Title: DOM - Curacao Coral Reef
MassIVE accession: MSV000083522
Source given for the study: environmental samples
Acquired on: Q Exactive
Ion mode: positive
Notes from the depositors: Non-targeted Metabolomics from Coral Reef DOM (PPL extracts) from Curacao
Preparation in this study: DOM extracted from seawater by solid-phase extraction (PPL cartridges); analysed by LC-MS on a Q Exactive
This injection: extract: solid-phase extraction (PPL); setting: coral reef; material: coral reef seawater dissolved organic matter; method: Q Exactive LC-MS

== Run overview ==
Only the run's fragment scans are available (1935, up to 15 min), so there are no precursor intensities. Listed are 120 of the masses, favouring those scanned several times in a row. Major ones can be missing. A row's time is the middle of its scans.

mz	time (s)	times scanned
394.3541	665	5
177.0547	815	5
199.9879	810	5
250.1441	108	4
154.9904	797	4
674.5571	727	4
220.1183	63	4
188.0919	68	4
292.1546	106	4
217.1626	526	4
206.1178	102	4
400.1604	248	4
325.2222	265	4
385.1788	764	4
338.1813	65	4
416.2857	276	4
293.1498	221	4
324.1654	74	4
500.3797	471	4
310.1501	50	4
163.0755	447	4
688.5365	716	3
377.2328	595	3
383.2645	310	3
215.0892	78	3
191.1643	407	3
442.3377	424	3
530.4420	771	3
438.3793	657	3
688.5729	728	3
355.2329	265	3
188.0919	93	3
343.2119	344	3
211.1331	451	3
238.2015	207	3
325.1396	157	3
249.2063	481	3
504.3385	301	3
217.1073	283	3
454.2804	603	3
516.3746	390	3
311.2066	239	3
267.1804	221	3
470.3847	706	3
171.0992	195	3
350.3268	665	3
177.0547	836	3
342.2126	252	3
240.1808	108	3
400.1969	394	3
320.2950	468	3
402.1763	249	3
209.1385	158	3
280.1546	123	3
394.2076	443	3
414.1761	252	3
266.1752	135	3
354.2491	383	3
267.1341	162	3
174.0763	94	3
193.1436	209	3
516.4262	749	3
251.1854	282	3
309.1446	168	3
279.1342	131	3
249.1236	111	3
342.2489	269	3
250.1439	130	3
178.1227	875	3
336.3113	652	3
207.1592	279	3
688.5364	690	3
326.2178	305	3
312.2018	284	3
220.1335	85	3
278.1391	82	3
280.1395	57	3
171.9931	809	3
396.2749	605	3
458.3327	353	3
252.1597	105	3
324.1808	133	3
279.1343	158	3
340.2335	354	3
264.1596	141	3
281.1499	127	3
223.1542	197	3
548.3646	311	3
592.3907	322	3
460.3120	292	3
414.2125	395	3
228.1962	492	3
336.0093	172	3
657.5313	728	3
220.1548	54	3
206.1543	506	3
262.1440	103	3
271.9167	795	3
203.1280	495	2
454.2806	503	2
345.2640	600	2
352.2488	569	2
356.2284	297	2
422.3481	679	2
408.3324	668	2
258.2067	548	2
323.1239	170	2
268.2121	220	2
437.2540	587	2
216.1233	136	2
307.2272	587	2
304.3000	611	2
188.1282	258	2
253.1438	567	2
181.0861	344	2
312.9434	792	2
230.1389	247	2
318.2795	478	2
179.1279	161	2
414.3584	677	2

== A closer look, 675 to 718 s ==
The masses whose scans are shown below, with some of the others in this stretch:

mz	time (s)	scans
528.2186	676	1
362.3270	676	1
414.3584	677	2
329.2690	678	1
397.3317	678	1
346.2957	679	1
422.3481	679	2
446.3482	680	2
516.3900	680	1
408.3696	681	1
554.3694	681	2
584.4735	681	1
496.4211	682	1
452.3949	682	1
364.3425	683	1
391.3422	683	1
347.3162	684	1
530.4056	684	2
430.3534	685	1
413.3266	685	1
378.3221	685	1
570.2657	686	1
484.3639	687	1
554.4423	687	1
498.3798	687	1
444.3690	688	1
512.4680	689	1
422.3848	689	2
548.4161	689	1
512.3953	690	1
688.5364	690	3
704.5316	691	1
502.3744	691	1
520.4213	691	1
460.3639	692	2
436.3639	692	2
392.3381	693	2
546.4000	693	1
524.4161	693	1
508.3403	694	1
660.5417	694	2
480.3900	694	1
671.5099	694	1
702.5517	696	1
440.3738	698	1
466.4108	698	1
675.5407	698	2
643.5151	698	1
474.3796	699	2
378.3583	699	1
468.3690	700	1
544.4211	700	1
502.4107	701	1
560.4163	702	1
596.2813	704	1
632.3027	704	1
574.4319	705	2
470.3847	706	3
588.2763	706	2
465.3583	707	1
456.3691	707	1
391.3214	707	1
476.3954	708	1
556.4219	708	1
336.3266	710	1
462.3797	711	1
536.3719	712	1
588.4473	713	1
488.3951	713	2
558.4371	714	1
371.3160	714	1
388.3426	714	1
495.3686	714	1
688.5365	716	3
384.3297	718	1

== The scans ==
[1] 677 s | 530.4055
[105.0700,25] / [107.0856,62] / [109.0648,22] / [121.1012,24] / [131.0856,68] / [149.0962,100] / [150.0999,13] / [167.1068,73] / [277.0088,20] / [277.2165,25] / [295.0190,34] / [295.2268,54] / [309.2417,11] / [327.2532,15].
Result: C29H56NO7+; most likely C29H52O7 as [M+NH4]+. No structure assigned. A better scan would help confirm this.
Fragment ions: 105.0700 = C8H9+; 107.0856 = C8H11+; 109.0648 = C7H9O+; 121.1012 = C9H13+; 131.0856 = C10H11+; 149.0962 = C10H13O+; 167.1068 = C10H15O2+; 277.2165 = C18H29O2+; 295.2268 = C18H31O3+; 309.2417 = C19H33O3+; 327.2532 = C19H35O4+

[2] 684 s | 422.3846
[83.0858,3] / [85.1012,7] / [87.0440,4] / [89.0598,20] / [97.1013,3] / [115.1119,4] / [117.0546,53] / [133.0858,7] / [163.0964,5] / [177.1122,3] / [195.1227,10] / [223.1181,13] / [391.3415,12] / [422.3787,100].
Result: Precursor loses CH5N to 391.3415. Low-mass fragments fit 163.0964 C7H15O4+, 133.0858 C6H13O3+, 117.0546 C5H9O3+, 115.1119 C7H15O+, 89.0598 C4H9O2+, 87.0440 C4H7O2+, 85.1012 C6H13+, 83.0858 C6H11+. Commonly read as 89.0598 (polyethylene glycol unit), though other structures fit.

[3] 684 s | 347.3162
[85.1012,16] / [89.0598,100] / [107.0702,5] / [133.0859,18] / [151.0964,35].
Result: Likely 2-[2-(2-tetradecoxyethoxy)ethoxy]ethanol, CCCCCCCCCCCCCCOCCOCCOCCO or a close isomer (C20H42O4, [M+H]+). Class: Organooxygen compounds.
Fragment ions: 85.1012 = C6H13+; 107.0702 = C4H11O3+; 151.0964 = C6H15O4+

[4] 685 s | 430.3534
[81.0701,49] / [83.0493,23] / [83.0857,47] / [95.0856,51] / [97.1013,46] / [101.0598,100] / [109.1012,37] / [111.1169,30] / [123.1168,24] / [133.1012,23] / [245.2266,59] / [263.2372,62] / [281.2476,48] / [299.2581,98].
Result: C24H48NO5+; most likely C24H44O5 as [M+NH4]+. No structure assigned. A better scan would help confirm this.
Ranked candidates for C24H44O5 [M+NH4]+: CCCCCCCCCCCCCCCCC1(OC)C=CC(CC(=O)OC)OO1: 0.14; something else: 0.86
Fragment ions: 81.0701 = C6H9+; 83.0493 = C5H7O+; 83.0857 = C6H11+; 95.0856 = C7H11+; 97.1013 = C7H13+; 101.0598 = C5H9O2+; 109.1012 = C8H13+; 111.1169 = C8H15+; 123.1168 = C9H15+; 133.1012 = C10H13+; 281.2476 = C18H33O2+; 299.2581 = C18H35O3+

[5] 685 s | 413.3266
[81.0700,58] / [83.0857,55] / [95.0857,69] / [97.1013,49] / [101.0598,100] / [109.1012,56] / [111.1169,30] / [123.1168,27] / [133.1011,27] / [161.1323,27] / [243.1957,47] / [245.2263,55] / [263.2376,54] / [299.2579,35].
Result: Elutes with scan 4, and the two masses fit one molecule, C24H44O5, as [M+NH4]+ there and [M+H]+ here. The ion is then C24H45O5+.
Fragment ions: 81.0700 = C6H9+; 83.0857 = C6H11+; 95.0857 = C7H11+; 97.1013 = C7H13+; 101.0598 = C5H9O2+; 109.1012 = C8H13+; 111.1169 = C8H15+; 123.1168 = C9H15+; 133.1011 = C10H13+; 161.1323 = C12H17+; 243.1957 = C14H27O3+; 263.2376 = C18H31O+; 299.2579 = C18H35O3+

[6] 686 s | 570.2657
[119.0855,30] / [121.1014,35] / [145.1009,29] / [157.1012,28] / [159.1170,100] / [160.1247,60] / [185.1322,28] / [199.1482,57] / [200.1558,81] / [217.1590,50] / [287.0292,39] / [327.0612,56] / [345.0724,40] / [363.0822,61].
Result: Low-mass fragments fit 159.1170 C12H15+, 157.1012 C12H13+, 145.1009 C11H13+, 121.1014 C9H13+, 119.0855 C9H11+.

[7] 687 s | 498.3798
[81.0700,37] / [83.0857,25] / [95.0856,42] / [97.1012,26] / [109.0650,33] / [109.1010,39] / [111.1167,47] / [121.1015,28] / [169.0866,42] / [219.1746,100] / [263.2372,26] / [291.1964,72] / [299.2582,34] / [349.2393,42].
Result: C28H52NO6+; most likely C28H48O6 as [M+NH4]+. No structure assigned. A better scan would help confirm this.
Fragment ions: 81.0700 = C6H9+; 83.0857 = C6H11+; 95.0856 = C7H11+; 97.1012 = C7H13+; 109.0650 = C7H9O+; 109.1010 = C8H13+; 111.1167 = C8H15+; 121.1015 = C9H13+; 169.0866 = C9H13O3+; 219.1746 = C15H23O+; 263.2372 = C18H31O+; 299.2582 = C18H35O3+

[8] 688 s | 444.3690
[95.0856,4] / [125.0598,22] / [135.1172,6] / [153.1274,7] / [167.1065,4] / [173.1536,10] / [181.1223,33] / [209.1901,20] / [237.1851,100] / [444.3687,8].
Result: Ion formula probably C25H50NO5+.
Fragment ions: 95.0856 = C7H11+; 125.0598 = C7H9O2+; 135.1172 = C10H15+; 153.1274 = C10H17O+; 167.1065 = C10H15O2+; 173.1536 = C10H21O2+; 181.1223 = C11H17O2+; 209.1901 = C14H25O+; 237.1851 = C15H25O2+; 444.3687 = C25H50NO5+ precursor

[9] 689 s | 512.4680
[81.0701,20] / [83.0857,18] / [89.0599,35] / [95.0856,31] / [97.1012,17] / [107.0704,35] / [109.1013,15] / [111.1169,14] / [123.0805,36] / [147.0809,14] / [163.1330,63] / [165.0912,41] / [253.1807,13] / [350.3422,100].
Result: Ion formula probably C31H62NO4+.
Fragment ions: 81.0701 = C6H9+; 83.0857 = C6H11+; 95.0856 = C7H11+; 97.1012 = C7H13+; 107.0704 = C4H11O3+; 109.1013 = C8H13+; 111.1169 = C8H15+; 123.0805 = C8H11O+; 147.0809 = C10H11O+; 163.1330 = C8H19O3+; 165.0912 = C10H13O2+; 253.1807 = C15H25O3+; 350.3422 = C23H44NO+

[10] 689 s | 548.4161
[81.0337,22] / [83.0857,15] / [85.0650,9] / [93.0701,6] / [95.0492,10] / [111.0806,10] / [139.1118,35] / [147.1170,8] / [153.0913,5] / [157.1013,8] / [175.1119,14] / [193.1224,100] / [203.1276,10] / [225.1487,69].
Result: Ion formula probably C29H58NO8+. Another ion of the same compound would help confirm this.
Fragment ions: 81.0337 = C5H5O+; 83.0857 = C6H11+; 85.0650 = C5H9O+; 93.0701 = C7H9+; 95.0492 = C6H7O+; 111.0806 = C7H11O+; 139.1118 = C9H15O+; 147.1170 = C11H15+; 153.0913 = C9H13O2+; 157.1013 = C12H13+; 175.1119 = C12H15O+; 193.1224 = C12H17O2+; 203.1276 = C10H19O4+; 225.1487 = C13H21O3+

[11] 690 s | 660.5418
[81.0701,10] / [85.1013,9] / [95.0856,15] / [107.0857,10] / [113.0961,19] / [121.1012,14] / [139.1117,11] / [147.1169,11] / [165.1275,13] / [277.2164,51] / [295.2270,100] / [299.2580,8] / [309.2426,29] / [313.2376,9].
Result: The ion is best explained as C37H74NO8+.
Fragment ions: 81.0701 = C6H9+; 85.1013 = C6H13+; 95.0856 = C7H11+; 107.0857 = C8H11+; 113.0961 = C7H13O+; 121.1012 = C9H13+; 139.1117 = C9H15O+; 147.1169 = C11H15+; 165.1275 = C11H17O+; 277.2164 = C18H29O2+; 295.2270 = C18H31O3+; 299.2580 = C18H35O3+; 309.2426 = C19H33O3+; 313.2376 = C18H33O4+

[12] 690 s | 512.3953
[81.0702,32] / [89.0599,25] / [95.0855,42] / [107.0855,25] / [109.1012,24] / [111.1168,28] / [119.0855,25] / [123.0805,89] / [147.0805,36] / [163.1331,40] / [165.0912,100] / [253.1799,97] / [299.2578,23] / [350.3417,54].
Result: Composition C29H54NO6+; not identified further.
Fragment ions: 81.0702 = C6H9+; 95.0855 = C7H11+; 107.0855 = C8H11+; 109.1012 = C8H13+; 111.1168 = C8H15+; 119.0855 = C9H11+; 123.0805 = C8H11O+; 147.0805 = C10H11O+; 163.1331 = C8H19O3+; 165.0912 = C10H13O2+; 253.1799 = C15H25O3+; 299.2578 = C18H35O3+; 350.3417 = C23H44NO+

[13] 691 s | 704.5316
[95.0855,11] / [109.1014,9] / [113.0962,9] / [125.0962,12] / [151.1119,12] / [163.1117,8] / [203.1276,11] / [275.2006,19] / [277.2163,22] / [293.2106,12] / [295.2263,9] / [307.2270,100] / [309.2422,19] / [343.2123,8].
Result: Tentative formulas, best first: C38H74NO10+ 0.82. If C38H74NO10+: fragment formulas: 343.2123 C18H31O6+, 309.2422 C19H33O3+, 307.2270 C19H31O3+, 295.2263 C18H31O3+, 293.2106 C18H29O3+, 277.2163 C18H29O2+, 275.2006 C18H27O2+, 203.1276 C10H19O4+, 163.1117 C11H15O+, 151.1119 C10H15O+, 125.0962 C8H13O+, 113.0962 C7H13O+, 109.1014 C8H13+, 95.0855 C7H11+.

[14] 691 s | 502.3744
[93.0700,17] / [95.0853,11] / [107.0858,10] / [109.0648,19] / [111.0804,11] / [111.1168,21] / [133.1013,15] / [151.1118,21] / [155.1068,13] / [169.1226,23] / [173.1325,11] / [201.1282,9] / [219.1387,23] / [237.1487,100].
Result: C27H52NO7+; most likely C27H48O7 as [M+NH4]+. No structure assigned.
Fragment ions: 93.0700 = C7H9+; 95.0853 = C7H11+; 107.0858 = C8H11+; 109.0648 = C7H9O+; 111.0804 = C7H11O+; 111.1168 = C8H15+; 133.1013 = C10H13+; 151.1118 = C10H15O+; 155.1068 = C9H15O2+; 169.1226 = C10H17O2+; 173.1325 = C13H17+; 201.1282 = C14H17O+; 219.1387 = C14H19O2+; 237.1487 = C14H21O3+

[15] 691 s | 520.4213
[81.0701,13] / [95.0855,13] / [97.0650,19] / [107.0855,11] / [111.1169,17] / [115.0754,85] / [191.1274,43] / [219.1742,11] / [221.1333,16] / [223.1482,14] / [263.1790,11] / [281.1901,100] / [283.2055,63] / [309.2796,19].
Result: C28H58NO7+; most likely C28H54O7 as [M+NH4]+. No structure assigned. A better scan would help confirm this.
Fragment ions: 81.0701 = C6H9+; 95.0855 = C7H11+; 97.0650 = C6H9O+; 107.0855 = C8H11+; 111.1169 = C8H15+; 115.0754 = C6H11O2+; 191.1274 = C9H19O4+; 219.1742 = C15H23O+; 221.1333 = C17H17+; 223.1482 = C17H19+; 263.1790 = C20H23+; 281.1901 = C20H25O+; 283.2055 = C20H27O+

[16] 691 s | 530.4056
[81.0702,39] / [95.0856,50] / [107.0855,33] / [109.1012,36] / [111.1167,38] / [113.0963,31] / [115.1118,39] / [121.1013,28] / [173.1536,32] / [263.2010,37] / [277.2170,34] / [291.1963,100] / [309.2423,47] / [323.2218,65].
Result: Composition C29H56NO7+; not identified further. Another ion of the same compound would help confirm this.
Fragment ions: 81.0702 = C6H9+; 95.0856 = C7H11+; 107.0855 = C8H11+; 109.1012 = C8H13+; 111.1167 = C8H15+; 113.0963 = C7H13O+; 115.1118 = C7H15O+; 121.1013 = C9H13+; 173.1536 = C10H21O2+; 263.2010 = C17H27O2+; 277.2170 = C18H29O2+; 291.1963 = C18H27O3+; 309.2423 = C19H33O3+

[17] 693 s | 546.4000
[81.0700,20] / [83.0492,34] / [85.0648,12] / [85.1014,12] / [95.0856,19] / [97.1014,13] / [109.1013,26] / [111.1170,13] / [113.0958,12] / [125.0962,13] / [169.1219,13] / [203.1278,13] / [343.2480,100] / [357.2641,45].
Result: Ion formula probably C29H56NO8+.
Fragment ions: 81.0700 = C6H9+; 83.0492 = C5H7O+; 85.0648 = C5H9O+; 85.1014 = C6H13+; 95.0856 = C7H11+; 97.1014 = C7H13+; 109.1013 = C8H13+; 111.1170 = C8H15+; 113.0958 = C7H13O+; 125.0962 = C8H13O+; 169.1219 = C10H17O2+; 203.1278 = C10H19O4+; 343.2480 = C19H35O5+; 357.2641 = C20H37O5+

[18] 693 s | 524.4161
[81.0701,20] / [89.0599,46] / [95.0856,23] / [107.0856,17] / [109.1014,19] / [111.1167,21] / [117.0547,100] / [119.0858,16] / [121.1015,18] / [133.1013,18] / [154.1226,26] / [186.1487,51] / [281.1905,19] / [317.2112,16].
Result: Ion formula probably C27H58NO8+. Another ion of the same compound would help confirm this.
Fragment ions: 81.0701 = C6H9+; 95.0856 = C7H11+; 107.0856 = C8H11+; 109.1014 = C8H13+; 111.1167 = C8H15+; 117.0547 = C5H9O3+; 119.0858 = C9H11+; 121.1015 = C9H13+; 133.1013 = C10H13+; 154.1226 = C9H16NO+; 186.1487 = C10H20NO2+; 281.1905 = C20H25O+

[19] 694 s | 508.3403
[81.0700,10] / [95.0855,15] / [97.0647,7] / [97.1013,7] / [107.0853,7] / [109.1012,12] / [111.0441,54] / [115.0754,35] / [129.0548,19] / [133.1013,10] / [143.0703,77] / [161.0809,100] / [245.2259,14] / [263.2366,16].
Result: Ion formula probably C27H51KNO5+. Another ion of the same compound would help confirm this.
Fragment ions: 81.0700 = C6H9+; 95.0855 = C7H11+; 97.0647 = C6H9O+; 97.1013 = C7H13+; 107.0853 = C8H11+; 109.1012 = C8H13+; 111.0441 = C6H7O2+; 115.0754 = C6H11O2+; 129.0548 = C6H9O3+; 133.1013 = C10H13+; 143.0703 = C7H11O3+; 161.0809 = C7H13O4+; 245.2259 = C18H29+; 263.2366 = C18H31O+

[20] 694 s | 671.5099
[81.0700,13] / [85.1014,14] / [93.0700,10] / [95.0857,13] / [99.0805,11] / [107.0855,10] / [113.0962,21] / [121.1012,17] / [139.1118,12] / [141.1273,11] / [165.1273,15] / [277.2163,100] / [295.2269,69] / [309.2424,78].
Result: Tentative formulas, best first: C38H71O9+ 0.85. The first would be C38H70O9 as [M+H]+. If C38H71O9+: assigned product ions: 309.2424 C19H33O3+, 295.2269 C18H31O3+, 277.2163 C18H29O2+, 165.1273 C11H17O+, 141.1273 C9H17O+, 139.1118 C9H15O+, 121.1012 C9H13+, 113.0962 C7H13O+, 107.0855 C8H11+, 99.0805 C6H11O+, 95.0857 C7H11+, 93.0700 C7H9+, 85.1014 C6H13+, 81.0700 C6H9+.

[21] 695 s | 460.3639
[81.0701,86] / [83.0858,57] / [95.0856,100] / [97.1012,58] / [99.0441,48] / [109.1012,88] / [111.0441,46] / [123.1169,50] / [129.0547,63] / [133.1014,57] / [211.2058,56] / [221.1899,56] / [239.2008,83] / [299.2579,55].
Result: Ion formula probably C25H50NO6+.
Fragment ions: 81.0701 = C6H9+; 83.0858 = C6H11+; 95.0856 = C7H11+; 97.1012 = C7H13+; 99.0441 = C5H7O2+; 109.1012 = C8H13+; 111.0441 = C6H7O2+; 123.1169 = C9H15+; 129.0547 = C6H9O3+; 133.1014 = C10H13+; 211.2058 = C14H27O+; 221.1899 = C15H25O+; 239.2008 = C15H27O2+; 299.2579 = C18H35O3+

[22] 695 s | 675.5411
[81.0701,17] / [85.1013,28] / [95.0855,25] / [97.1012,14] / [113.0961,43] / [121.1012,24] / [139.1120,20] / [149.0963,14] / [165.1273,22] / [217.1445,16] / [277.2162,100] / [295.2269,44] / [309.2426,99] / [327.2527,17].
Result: Tentative formulas, best first: C38H75O9+ 0.87. The first would be C38H74O9 as [M+H]+. If C38H75O9+: peaks explained: 327.2527 C19H35O4+, 309.2426 C19H33O3+, 295.2269 C18H31O3+, 277.2162 C18H29O2+, 217.1445 C11H21O4+, 165.1273 C11H17O+, 149.0963 C10H13O+, 139.1120 C9H15O+, 121.1012 C9H13+, 113.0961 C7H13O+, 97.1012 C7H13+, 95.0855 C7H11+, 85.1013 C6H13+, 81.0701 C6H9+.

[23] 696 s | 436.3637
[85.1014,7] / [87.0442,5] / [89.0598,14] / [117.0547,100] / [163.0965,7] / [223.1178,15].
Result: C23H50NO6+; most likely C23H46O6 as [M+NH4]+. No structure assigned.
Ranked candidates for C23H46O6 [M+NH4]+: CCCCCCCCCCCCCCOCCOCCOCCOCC(=O)OC (in silico): 0.20; something else: 0.80
Fragment ions: 85.1014 = C6H13+; 87.0442 = C4H7O2+; 117.0547 = C5H9O3+; 163.0965 = C7H15O4+; 223.1178 = C9H19O6+

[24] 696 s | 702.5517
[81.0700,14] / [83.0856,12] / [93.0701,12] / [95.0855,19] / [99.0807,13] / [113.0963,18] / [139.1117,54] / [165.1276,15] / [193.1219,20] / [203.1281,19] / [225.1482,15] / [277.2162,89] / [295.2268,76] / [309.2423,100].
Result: Tentative formulas, best first: C39H76NO9+ 0.87. The first would be C39H75NO9 as [M+H]+. If C39H76NO9+: fragment formulas: 309.2423 C19H33O3+, 295.2268 C18H31O3+, 277.2162 C18H29O2+, 225.1482 C13H21O3+, 203.1281 C10H19O4+, 193.1219 C12H17O2+, 165.1276 C11H17O+, 139.1117 C9H15O+, 113.0963 C7H13O+, 99.0807 C6H11O+, 95.0855 C7H11+, 93.0701 C7H9+, 83.0856 C6H11+, 81.0700 C6H9+.

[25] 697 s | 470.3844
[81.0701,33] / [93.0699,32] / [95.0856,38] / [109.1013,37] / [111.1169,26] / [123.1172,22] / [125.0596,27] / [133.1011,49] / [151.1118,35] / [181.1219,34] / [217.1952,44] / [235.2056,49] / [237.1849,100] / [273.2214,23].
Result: Composition C27H52NO5+; not identified further.
Fragment ions: 81.0701 = C6H9+; 93.0699 = C7H9+; 95.0856 = C7H11+; 109.1013 = C8H13+; 111.1169 = C8H15+; 123.1172 = C9H15+; 125.0596 = C7H9O2+; 133.1011 = C10H13+; 151.1118 = C10H15O+; 181.1219 = C11H17O2+; 217.1952 = C16H25+; 235.2056 = C16H27O+; 237.1849 = C15H25O2+

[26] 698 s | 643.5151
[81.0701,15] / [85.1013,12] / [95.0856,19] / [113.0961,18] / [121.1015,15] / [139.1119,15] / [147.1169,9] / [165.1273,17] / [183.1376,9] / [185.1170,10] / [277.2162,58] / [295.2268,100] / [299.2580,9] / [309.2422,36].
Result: Tentative formulas, best first: C37H71O8+ 0.87. The first would be C37H70O8 as [M+H]+. If C37H71O8+: fragments: 309.2422 C19H33O3+, 299.2580 C18H35O3+, 295.2268 C18H31O3+, 277.2162 C18H29O2+, 185.1170 C10H17O3+, 183.1376 C11H19O2+, 165.1273 C11H17O+, 147.1169 C11H15+, 139.1119 C9H15O+, 121.1015 C9H13+, 113.0961 C7H13O+, 95.0856 C7H11+, 85.1013 C6H13+, 81.0701 C6H9+.

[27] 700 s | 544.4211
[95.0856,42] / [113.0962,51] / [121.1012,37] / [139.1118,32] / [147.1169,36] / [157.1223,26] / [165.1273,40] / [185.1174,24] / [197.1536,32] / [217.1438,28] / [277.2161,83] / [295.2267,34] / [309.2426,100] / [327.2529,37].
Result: Ion formula probably C30H58NO7+.
Fragment ions: 95.0856 = C7H11+; 113.0962 = C7H13O+; 121.1012 = C9H13+; 139.1118 = C9H15O+; 147.1169 = C11H15+; 157.1223 = C9H17O2+; 165.1273 = C11H17O+; 185.1174 = C10H17O3+; 197.1536 = C12H21O2+; 217.1438 = C11H21O4+; 277.2161 = C18H29O2+; 295.2267 = C18H31O3+; 309.2426 = C19H33O3+; 327.2529 = C19H35O4+

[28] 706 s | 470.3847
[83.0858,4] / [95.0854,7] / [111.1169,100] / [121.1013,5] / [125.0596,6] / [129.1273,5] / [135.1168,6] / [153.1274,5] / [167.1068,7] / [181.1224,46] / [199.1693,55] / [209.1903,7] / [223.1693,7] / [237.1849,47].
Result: Composition C27H52NO5+; not identified further.
Fragment ions: 83.0858 = C6H11+; 95.0854 = C7H11+; 111.1169 = C8H15+; 121.1013 = C9H13+; 125.0596 = C7H9O2+; 129.1273 = C8H17O+; 135.1168 = C10H15+; 153.1274 = C10H17O+; 167.1068 = C10H15O2+; 181.1224 = C11H17O2+; 199.1693 = C12H23O2+; 209.1903 = C14H25O+; 223.1693 = C14H23O2+; 237.1849 = C15H25O2+

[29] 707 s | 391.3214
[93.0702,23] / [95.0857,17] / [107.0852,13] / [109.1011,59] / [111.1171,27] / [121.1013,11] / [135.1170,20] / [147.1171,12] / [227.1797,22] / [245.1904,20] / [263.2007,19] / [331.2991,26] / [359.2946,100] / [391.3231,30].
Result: Composition C25H43O3+; not identified further.
Fragment ions: 93.0702 = C7H9+; 95.0857 = C7H11+; 107.0852 = C8H11+; 109.1011 = C8H13+; 111.1171 = C8H15+; 121.1013 = C9H13+; 135.1170 = C10H15+; 147.1171 = C11H15+; 245.1904 = C17H25O+; 263.2007 = C17H27O2+; 331.2991 = C23H39O+ (C2H4O2 lost); 359.2946 = C24H39O2+ (CH4O lost); 391.3231 = C25H43O3+ precursor

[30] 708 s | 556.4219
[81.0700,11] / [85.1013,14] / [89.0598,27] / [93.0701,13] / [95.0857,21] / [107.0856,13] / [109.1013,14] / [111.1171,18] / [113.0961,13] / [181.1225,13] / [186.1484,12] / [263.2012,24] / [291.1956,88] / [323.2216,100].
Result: Ion formula probably C31H58NO7+. Another ion of the same compound would help confirm this.
Fragment ions: 81.0700 = C6H9+; 85.1013 = C6H13+; 93.0701 = C7H9+; 95.0857 = C7H11+; 107.0856 = C8H11+; 109.1013 = C8H13+; 111.1171 = C8H15+; 113.0961 = C7H13O+; 181.1225 = C11H17O2+; 186.1484 = C10H20NO2+; 263.2012 = C17H27O2+; 291.1956 = C18H27O3+; 323.2216 = C19H31O4+

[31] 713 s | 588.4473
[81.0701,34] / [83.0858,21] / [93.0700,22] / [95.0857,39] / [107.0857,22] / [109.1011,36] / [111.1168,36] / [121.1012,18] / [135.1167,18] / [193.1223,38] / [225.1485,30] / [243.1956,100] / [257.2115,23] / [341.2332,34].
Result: Ion formula probably C32H62NO8+.
Fragment ions: 81.0701 = C6H9+; 83.0858 = C6H11+; 93.0700 = C7H9+; 95.0857 = C7H11+; 107.0857 = C8H11+; 109.1011 = C8H13+; 111.1168 = C8H15+; 121.1012 = C9H13+; 135.1167 = C10H15+; 193.1223 = C12H17O2+; 225.1485 = C13H21O3+; 243.1956 = C14H27O3+; 257.2115 = C15H29O3+; 341.2332 = C19H33O5+

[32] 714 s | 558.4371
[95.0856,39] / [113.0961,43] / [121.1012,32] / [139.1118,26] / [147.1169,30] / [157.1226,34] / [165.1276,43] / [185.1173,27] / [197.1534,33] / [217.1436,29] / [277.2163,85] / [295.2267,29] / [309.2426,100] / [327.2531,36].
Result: Ion formula probably C31H60NO7+. Another ion of the same compound would help confirm this.
Fragment ions: 95.0856 = C7H11+; 113.0961 = C7H13O+; 121.1012 = C9H13+; 139.1118 = C9H15O+; 147.1169 = C11H15+; 157.1226 = C9H17O2+; 165.1276 = C11H17O+; 185.1173 = C10H17O3+; 197.1534 = C12H21O2+; 217.1436 = C11H21O4+; 277.2163 = C18H29O2+; 295.2267 = C18H31O3+; 309.2426 = C19H33O3+; 327.2531 = C19H35O4+

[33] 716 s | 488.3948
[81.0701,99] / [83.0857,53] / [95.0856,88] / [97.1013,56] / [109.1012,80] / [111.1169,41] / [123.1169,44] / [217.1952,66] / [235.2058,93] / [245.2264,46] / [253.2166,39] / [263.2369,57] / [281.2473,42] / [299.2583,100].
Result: C27H54NO6+; most likely C27H50O6 as [M+NH4]+. No structure assigned.
Fragment ions: 81.0701 = C6H9+; 83.0857 = C6H11+; 95.0856 = C7H11+; 97.1013 = C7H13+; 109.1012 = C8H13+; 111.1169 = C8H15+; 123.1169 = C9H15+; 217.1952 = C16H25+; 235.2058 = C16H27O+; 245.2264 = C18H29+; 253.2166 = C16H29O2+; 263.2369 = C18H31O+; 281.2473 = C18H33O2+; 299.2583 = C18H35O3+

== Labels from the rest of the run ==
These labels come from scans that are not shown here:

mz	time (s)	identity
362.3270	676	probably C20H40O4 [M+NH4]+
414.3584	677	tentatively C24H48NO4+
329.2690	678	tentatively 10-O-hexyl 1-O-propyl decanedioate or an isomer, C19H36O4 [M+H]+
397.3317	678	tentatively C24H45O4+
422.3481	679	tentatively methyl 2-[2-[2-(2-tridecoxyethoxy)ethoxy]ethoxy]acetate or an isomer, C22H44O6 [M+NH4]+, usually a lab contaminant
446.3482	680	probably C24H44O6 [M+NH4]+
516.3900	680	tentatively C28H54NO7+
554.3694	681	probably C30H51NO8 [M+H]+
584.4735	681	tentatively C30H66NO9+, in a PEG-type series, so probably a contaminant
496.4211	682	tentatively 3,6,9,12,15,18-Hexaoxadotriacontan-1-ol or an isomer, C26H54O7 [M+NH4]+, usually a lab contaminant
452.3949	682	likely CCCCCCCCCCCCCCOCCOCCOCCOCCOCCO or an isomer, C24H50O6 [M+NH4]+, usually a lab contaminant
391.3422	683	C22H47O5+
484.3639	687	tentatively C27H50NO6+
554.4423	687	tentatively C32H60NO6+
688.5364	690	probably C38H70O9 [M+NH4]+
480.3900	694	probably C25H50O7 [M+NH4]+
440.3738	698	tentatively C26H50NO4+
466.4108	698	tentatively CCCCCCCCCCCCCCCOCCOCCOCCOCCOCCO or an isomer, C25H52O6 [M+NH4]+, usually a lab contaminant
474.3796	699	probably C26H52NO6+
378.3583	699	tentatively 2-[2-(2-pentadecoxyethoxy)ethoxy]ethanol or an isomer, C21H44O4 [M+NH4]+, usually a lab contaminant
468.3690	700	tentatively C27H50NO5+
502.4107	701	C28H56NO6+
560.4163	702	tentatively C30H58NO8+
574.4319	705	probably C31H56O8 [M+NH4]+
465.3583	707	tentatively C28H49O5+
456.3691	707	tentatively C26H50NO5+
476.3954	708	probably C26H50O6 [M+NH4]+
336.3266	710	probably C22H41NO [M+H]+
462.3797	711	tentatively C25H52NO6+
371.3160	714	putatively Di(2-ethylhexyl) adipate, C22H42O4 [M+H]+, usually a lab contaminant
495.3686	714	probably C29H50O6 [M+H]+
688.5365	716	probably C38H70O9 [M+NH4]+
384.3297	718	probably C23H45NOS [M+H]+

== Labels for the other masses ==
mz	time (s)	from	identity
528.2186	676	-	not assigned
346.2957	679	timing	probably [M+NH4]+ of the molecule that gives 329.2690 (tentatively 10-O-hexyl 1-O-propyl decanedioate or an isomer)
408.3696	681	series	likely a PEG-type polymer or detergent, in a series 44.026 Da apart in neutral mass
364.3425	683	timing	probably [M+NH4]+ of the molecule that gives 347.3162 (likely 2-[2-(2-tetradecoxyethoxy)ethoxy]ethanol or an isomer), usually a lab contaminant
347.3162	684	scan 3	likely 2-[2-(2-tetradecoxyethoxy)ethoxy]ethanol or an isomer, C20H42O4 [M+H]+, usually a lab contaminant
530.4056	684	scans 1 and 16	probably C29H52O7 [M+NH4]+
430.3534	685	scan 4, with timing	probably [M+NH4]+ of the molecule that gives 413.3266 (C24H44O5)
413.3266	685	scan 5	probably C24H44O5 [M+H]+
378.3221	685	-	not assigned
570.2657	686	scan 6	not assigned
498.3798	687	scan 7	probably C28H48O6 [M+NH4]+
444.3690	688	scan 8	tentatively C25H50NO5+
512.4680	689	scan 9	tentatively C31H62NO4+
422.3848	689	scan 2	not assigned
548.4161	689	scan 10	tentatively C29H58NO8+
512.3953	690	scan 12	C29H54NO6+
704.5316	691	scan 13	not assigned
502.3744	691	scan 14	probably C27H48O7 [M+NH4]+
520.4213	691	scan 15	probably C28H54O7 [M+NH4]+
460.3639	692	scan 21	tentatively C25H50NO6+
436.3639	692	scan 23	probably C23H46O6 [M+NH4]+
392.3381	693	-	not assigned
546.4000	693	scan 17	tentatively C29H56NO8+
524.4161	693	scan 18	tentatively C27H58NO8+
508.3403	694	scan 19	tentatively C27H51KNO5+
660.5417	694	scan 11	C37H74NO8+
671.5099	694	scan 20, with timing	probably [M+H]+ of the molecule that gives 688.5364 (C38H70O9)
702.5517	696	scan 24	not assigned
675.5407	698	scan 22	not assigned
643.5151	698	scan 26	not assigned
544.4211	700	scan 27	tentatively C30H58NO7+
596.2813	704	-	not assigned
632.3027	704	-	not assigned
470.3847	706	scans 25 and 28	C27H52NO5+
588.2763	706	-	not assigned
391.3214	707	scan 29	C25H43O3+
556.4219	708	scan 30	tentatively C31H58NO7+
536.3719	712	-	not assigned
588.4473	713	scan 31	tentatively C32H62NO8+
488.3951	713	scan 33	probably C27H50O6 [M+NH4]+
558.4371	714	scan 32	tentatively C31H60NO7+
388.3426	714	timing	probably [M+NH4]+ of the molecule that gives 371.3160 (putatively Di(2-ethylhexyl) adipate), usually a lab contaminant

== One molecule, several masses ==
- At 678 s, 2 masses probably come from one molecule, tentatively 10-O-hexyl 1-O-propyl decanedioate or an isomer (C19H36O4): 329.2690 [M+H]+ and 346.2957 [M+NH4]+.
- At 684 s, 2 masses probably come from one molecule, likely 2-[2-(2-tetradecoxyethoxy)ethoxy]ethanol or an isomer (C20H42O4), usually a lab contaminant: 347.3162 [M+H]+ and 364.3425 [M+NH4]+.
- At 685 s, 2 masses probably come from one molecule, C24H44O5: 413.3266 [M+H]+ and 430.3534 [M+NH4]+.
- At 690 s, 2 masses probably come from one molecule, C38H70O9: 688.5364 [M+NH4]+ and 671.5099 [M+H]+.
- At 714 s, 2 masses probably come from one molecule, putatively Di(2-ethylhexyl) adipate (C22H42O4), usually a lab contaminant: 371.3160 [M+H]+ and 388.3426 [M+NH4]+.